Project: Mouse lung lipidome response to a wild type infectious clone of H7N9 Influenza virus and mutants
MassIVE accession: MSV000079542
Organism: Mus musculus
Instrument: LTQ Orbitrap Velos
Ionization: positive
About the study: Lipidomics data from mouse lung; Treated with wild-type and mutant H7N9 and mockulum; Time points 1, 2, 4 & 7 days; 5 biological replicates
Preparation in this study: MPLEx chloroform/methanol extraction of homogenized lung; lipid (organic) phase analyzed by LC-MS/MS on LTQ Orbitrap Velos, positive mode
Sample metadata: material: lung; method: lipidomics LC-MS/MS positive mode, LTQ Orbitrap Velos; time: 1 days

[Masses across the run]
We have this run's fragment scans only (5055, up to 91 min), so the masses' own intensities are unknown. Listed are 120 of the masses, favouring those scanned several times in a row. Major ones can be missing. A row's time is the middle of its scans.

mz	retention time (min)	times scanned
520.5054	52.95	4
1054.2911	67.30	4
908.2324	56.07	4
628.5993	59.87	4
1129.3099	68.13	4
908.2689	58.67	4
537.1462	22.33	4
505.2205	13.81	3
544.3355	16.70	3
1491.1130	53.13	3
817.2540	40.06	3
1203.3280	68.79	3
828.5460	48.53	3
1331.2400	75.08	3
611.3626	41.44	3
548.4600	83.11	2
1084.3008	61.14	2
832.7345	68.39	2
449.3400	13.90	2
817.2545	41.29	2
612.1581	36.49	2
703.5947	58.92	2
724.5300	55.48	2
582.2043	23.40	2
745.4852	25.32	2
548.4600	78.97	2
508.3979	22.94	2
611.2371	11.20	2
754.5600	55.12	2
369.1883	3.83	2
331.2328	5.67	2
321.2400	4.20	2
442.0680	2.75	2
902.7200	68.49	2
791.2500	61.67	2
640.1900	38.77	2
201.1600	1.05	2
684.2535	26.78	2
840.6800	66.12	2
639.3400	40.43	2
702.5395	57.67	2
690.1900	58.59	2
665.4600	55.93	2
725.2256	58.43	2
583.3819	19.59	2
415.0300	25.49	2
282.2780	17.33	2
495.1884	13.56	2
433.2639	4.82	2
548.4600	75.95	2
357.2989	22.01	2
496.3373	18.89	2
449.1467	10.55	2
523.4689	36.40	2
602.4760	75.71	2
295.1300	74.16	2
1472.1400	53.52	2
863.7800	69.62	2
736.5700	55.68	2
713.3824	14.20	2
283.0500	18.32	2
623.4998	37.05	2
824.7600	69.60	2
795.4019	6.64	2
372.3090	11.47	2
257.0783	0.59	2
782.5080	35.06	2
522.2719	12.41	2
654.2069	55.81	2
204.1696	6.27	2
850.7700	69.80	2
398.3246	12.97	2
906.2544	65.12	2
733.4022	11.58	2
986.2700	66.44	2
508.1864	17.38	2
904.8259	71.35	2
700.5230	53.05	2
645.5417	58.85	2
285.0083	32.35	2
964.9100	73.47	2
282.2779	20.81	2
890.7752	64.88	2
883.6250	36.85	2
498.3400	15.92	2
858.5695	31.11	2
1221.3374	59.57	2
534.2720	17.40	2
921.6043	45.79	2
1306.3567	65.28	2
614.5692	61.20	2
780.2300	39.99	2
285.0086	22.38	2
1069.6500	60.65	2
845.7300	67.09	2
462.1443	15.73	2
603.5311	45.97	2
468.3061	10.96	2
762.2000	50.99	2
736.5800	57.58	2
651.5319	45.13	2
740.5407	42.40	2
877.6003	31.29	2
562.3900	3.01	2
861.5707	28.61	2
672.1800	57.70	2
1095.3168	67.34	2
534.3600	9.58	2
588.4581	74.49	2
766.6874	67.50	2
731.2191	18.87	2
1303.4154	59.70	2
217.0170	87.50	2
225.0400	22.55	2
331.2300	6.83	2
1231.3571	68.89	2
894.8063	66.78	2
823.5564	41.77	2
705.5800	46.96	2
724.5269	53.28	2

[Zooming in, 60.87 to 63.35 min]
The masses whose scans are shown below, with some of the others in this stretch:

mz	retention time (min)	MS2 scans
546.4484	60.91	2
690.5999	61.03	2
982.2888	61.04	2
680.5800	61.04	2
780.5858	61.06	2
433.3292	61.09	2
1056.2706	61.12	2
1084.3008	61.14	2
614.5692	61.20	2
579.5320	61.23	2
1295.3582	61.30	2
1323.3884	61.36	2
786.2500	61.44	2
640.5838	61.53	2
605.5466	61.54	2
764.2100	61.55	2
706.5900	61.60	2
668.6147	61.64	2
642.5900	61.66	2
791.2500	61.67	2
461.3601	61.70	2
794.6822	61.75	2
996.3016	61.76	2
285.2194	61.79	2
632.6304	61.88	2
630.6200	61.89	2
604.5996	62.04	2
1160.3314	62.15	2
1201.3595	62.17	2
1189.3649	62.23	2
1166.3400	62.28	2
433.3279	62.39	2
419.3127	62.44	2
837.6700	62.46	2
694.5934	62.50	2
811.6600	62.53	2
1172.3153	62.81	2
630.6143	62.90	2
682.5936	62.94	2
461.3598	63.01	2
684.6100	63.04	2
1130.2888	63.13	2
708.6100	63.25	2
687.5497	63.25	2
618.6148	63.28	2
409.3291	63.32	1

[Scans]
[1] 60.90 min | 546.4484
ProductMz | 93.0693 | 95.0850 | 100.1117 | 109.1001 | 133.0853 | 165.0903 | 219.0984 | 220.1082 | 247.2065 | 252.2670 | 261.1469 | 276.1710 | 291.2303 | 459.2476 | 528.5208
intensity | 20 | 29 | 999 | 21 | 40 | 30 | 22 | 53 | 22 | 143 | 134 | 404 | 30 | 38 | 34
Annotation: Best ion formula, uncertain: C34H60NO4+. A better scan would help confirm this.
Peaks: 276.1710 = C17H24O3+•; 261.1469 = C16H21O3+; 252.2670 = C17H34N+; 100.1117 = C6H14N+

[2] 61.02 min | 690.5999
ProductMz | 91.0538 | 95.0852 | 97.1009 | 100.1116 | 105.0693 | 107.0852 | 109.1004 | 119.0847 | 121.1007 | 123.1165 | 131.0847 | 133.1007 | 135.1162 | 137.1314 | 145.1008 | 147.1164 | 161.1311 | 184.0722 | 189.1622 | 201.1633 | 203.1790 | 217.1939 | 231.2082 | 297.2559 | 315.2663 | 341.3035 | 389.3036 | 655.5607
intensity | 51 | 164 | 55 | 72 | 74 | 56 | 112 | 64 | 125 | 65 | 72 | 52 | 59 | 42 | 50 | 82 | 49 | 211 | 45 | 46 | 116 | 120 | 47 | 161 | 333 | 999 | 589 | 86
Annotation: The fragments point to diacylglycerol: DG 18:0_22:4, C43H76O5, [M+NH4]+.
Peaks: 655.5607 = C43H75O4+ (loss of H2O + NH3); 389.3036 = C25H41O3+; 341.3035 = C21H41O3+; 315.2663 = C22H35O+; 297.2559 = C22H33+; 217.1939 = C16H25+; 203.1790 = C15H23+; 201.1633 = C15H21+; 189.1622 = C14H21+; 161.1311 = C12H17+; 147.1164 = C11H15+; 145.1008 = C11H13+; 137.1314 = C10H17+; 135.1162 = C10H15+; 133.1007 = C10H13+; 131.0847 = C10H11+; 123.1165 = C9H15+; 121.1007 = C9H13+; 119.0847 = C9H11+; 109.1004 = C8H13+; 107.0852 = C8H11+; 105.0693 = C8H9+; 100.1116 = C6H14N+; 97.1009 = C7H13+; 95.0852 = C7H11+; 91.0538 = C7H7+

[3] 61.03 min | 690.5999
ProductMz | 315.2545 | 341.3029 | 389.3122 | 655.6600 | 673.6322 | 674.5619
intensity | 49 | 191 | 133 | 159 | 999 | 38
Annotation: Best ion formula, uncertain: C43H80NO5+. A better scan would help confirm this. Much of the strong signal is not assigned to this ion.

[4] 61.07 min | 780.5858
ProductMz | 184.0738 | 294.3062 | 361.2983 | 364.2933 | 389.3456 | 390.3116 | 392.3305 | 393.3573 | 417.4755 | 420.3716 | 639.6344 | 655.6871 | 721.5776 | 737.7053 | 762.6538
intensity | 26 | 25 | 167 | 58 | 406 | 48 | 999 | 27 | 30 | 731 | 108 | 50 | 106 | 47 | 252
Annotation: Best ion formula, uncertain: C45H83NO7P+.
Peaks: 721.5776 = C43H80NO5P+•; 392.3305 = C28H42N+; 390.3116 = C21H45NO3P+

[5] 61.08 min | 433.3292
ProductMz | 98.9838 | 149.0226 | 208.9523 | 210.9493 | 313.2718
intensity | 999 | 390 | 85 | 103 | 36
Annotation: Best ion formula, uncertain: C27H45O4+. Much of the strong signal is not assigned to this ion.

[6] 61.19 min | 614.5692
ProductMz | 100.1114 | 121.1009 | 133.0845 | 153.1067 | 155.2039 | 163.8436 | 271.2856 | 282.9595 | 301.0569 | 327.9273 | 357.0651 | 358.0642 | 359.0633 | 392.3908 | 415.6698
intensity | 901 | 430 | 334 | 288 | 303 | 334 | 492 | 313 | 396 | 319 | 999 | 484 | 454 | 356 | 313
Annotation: Best ion formula, uncertain: C37H76NO5+. A better scan would help confirm this.

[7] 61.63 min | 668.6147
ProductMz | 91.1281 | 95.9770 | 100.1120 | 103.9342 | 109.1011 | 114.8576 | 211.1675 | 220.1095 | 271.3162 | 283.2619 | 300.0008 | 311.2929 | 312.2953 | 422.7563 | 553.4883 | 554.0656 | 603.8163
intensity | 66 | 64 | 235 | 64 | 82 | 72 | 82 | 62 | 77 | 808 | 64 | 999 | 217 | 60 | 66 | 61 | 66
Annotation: Best ion formula, uncertain: C41H82NO5+.
Peaks: 311.2929 = C20H39O2+; 283.2619 = C18H35O2+; 211.1675 = C13H23O2+; 109.1011 = C8H13+

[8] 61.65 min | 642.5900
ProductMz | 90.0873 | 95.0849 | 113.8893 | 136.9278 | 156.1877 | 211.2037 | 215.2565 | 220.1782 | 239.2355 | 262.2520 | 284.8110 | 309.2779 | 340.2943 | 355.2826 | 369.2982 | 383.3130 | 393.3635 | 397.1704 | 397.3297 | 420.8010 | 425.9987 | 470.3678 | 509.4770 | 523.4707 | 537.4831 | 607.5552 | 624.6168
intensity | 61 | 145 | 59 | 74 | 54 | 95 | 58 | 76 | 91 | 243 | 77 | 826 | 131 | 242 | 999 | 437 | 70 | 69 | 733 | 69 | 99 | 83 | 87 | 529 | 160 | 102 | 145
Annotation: Losses from the precursor: H2O + NH3 to 607.5552. By mass alone: 95.0849 C7H11+.

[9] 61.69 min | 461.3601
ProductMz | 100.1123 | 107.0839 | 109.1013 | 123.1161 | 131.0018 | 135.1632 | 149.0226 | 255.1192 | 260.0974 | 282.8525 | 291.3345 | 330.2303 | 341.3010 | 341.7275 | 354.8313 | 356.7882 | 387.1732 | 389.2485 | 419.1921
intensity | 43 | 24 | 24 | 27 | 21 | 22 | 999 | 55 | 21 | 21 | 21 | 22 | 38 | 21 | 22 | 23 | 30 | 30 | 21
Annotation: C29H49O4+; most likely C29H48O4 as [M+H]+. No structure assigned.
Peaks: 149.0226 = C8H5O3+
Chance of each structure for C29H48O4 [M+H]+: 1-O-decyl 2-O-undecyl benzene-1,2-dicarboxylate, CCCCCCCCCCCOC(=O)c1ccccc1C(=O)OCCCCCCCCCC, p=16%; 2-henicosoxycarbonylbenzoic acid, CCCCCCCCCCCCCCCCCCCCCOC(=O)c1ccccc1C(=O)O, p=10%; 2-O-heptan-2-yl 1-O-tetradecyl benzene-1,2-dicarboxylate, CCCCCCCCCCCCCCOC(=O)c1ccccc1C(=O)OC(C)CCCCC, p=3%; other, p=71%

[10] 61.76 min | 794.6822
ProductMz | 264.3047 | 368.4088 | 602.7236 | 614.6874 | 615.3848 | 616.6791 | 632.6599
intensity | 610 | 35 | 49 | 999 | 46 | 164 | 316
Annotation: Ion formula C48H92NO7+; adduct and structure open. A better scan would help confirm this.

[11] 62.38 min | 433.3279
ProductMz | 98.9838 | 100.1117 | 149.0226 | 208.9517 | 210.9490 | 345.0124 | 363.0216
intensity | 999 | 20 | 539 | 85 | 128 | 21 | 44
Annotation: Best ion formula, uncertain: C27H45O4+. Much of the strong signal is not assigned to this ion.

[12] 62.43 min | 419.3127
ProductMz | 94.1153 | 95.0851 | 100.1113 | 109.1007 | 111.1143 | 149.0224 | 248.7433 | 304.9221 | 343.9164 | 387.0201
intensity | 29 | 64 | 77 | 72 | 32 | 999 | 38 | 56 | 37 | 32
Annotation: Tentatively Diisononyl phthalate, CC(C)CCCCCCOC(=O)c1ccccc1C(=O)OCCCCCCC(C)C or a related isomer (C26H42O4, [M+H]+).
Peaks: 149.0224 = C8H5O3+; 109.1007 = C8H13+; 95.0851 = C7H11+

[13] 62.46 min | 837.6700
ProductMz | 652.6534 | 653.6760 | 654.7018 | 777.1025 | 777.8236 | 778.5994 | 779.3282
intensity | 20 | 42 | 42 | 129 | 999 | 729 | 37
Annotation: Best ion formula, uncertain: C47H93N2NaO6P+. The selected precursor is its M+2 isotope peak.

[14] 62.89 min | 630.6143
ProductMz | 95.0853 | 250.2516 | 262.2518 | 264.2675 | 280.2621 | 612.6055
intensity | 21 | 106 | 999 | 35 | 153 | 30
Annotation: Tentatively the lipid Cer 42:2;O2 (C42H81NO3, [M+H-H2O]+).
Peaks: 280.2621 = C18H34NO+; 262.2518 = C18H32N+; 250.2516 = C17H32N+

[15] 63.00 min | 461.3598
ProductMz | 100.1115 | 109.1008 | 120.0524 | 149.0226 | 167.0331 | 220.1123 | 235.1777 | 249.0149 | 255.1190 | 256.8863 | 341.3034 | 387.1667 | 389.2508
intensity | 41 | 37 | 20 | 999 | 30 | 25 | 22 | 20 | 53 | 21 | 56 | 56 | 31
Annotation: C29H49O4+; most likely C29H48O4 as [M+H]+. No structure assigned.
Peaks: 341.3034 = C21H41O3+; 149.0226 = C8H5O3+
Chance of each structure for C29H48O4 [M+H]+: 1-O-decyl 2-O-undecyl benzene-1,2-dicarboxylate, CCCCCCCCCCCOC(=O)c1ccccc1C(=O)OCCCCCCCCCC, p=16%; 2-henicosoxycarbonylbenzoic acid, CCCCCCCCCCCCCCCCCCCCCOC(=O)c1ccccc1C(=O)O, p=10%; 2-O-heptan-2-yl 1-O-tetradecyl benzene-1,2-dicarboxylate, CCCCCCCCCCCCCCOC(=O)c1ccccc1C(=O)OC(C)CCCCC, p=3%; other, p=71%

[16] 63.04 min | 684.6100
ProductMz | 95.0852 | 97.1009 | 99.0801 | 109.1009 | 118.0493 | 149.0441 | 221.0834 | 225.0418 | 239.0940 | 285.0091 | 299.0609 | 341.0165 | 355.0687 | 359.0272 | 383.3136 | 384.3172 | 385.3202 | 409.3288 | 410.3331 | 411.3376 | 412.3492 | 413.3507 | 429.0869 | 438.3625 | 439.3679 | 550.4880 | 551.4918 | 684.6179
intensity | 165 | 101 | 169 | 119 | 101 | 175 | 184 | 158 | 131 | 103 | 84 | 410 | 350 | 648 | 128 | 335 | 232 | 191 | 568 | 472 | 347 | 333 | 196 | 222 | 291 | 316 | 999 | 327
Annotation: Ion formula C41H82NO6+; adduct and structure open.

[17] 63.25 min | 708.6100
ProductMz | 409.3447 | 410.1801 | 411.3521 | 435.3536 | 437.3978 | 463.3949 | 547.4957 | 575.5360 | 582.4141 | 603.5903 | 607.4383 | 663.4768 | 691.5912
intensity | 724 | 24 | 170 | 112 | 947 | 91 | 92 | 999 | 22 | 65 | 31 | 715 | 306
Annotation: Best ion formula, uncertain: C43H82NO6+.
Peaks: 575.5360 = C38H71O3+; 463.3949 = C26H55O6+; 437.3978 = C28H53O3+

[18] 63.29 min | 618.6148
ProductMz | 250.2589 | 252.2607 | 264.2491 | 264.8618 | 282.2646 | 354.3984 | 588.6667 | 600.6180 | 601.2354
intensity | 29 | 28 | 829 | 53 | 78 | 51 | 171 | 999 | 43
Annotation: Ion formula C41H80NO2+; adduct and structure open. A better scan would help confirm this. Much of the strong signal is not assigned to this ion.

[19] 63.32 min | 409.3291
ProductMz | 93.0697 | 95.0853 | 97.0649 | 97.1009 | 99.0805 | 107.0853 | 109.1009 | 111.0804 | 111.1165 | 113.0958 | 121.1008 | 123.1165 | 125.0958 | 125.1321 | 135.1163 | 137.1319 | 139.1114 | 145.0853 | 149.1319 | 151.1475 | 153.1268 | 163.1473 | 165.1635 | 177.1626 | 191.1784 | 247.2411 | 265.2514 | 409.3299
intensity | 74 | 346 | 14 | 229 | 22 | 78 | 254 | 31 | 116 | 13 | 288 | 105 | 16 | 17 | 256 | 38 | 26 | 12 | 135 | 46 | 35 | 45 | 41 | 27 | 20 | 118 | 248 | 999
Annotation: Ion formula C25H45O4+; adduct and structure open.
Peaks: 409.3299 = C25H45O4+ precursor; 265.2514 = C18H33O+; 247.2411 = C18H31+; 191.1784 = C14H23+; 177.1626 = C13H21+; 165.1635 = C12H21+; 163.1473 = C12H19+; 153.1268 = C10H17O+; 151.1475 = C11H19+; 149.1319 = C11H17+; 139.1114 = C9H15O+; 137.1319 = C10H17+; 135.1163 = C10H15+; 125.1321 = C9H17+; 125.0958 = C8H13O+; 123.1165 = C9H15+; 121.1008 = C9H13+; 111.1165 = C8H15+; 111.0804 = C7H11O+; 109.1009 = C8H13+; 107.0853 = C8H11+; 99.0805 = C6H11O+; 97.1009 = C7H13+; 95.0853 = C7H11+; 93.0697 = C7H9+

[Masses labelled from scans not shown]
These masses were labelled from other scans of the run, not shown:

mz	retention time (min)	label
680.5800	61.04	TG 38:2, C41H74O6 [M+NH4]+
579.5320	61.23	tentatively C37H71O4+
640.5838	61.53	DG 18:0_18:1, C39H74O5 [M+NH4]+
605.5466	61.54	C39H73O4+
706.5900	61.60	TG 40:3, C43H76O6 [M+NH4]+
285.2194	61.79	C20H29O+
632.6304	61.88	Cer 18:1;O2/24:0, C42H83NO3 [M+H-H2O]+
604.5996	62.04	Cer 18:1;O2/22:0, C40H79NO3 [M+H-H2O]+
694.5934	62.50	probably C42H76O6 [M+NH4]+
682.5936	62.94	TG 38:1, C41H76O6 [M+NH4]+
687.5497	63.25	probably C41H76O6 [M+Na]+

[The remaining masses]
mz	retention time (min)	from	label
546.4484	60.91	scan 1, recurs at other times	tentatively C34H60NO4+ (perhaps background, or a peak's tail)
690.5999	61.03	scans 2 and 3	DG 18:0_22:4, C43H76O5 [M+NH4]+
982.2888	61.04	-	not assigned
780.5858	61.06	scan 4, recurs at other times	tentatively C45H83NO7P+ (perhaps background, or a peak's tail)
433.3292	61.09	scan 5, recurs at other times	tentatively C27H45O4+ (the spectrum may be mixed) (perhaps background, or a peak's tail)
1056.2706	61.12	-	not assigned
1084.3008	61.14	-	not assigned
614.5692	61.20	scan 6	tentatively C37H76NO5+
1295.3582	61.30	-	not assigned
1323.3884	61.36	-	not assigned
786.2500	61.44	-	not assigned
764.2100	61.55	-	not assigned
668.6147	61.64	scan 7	tentatively C41H82NO5+
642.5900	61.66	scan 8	not assigned
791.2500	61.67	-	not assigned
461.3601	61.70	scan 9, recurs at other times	probably C29H48O4 [M+H]+ (perhaps background, or a peak's tail)
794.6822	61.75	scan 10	probably C48H92NO7+
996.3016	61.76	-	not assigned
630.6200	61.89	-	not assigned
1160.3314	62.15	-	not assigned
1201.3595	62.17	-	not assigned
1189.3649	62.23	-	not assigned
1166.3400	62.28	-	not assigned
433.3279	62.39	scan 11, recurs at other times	tentatively C27H45O4+ (the spectrum may be mixed) (perhaps background, or a peak's tail)
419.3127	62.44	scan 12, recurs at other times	tentatively Diisononyl phthalate or an isomer, C26H42O4 [M+H]+, usually a lab contaminant (perhaps background, or a peak's tail)
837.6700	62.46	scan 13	perhaps an isotope peak of C47H93N2NaO6P+
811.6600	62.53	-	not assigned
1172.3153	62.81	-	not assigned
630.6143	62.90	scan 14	tentatively Cer 42:2;O2, C42H81NO3 [M+H-H2O]+
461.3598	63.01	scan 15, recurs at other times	probably C29H48O4 [M+H]+ (perhaps background, or a peak's tail)
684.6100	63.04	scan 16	probably C41H82NO6+
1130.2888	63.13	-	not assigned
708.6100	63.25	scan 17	tentatively C43H82NO6+
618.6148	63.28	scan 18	probably C41H80NO2+ (the spectrum may be mixed)
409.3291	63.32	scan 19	C25H45O4+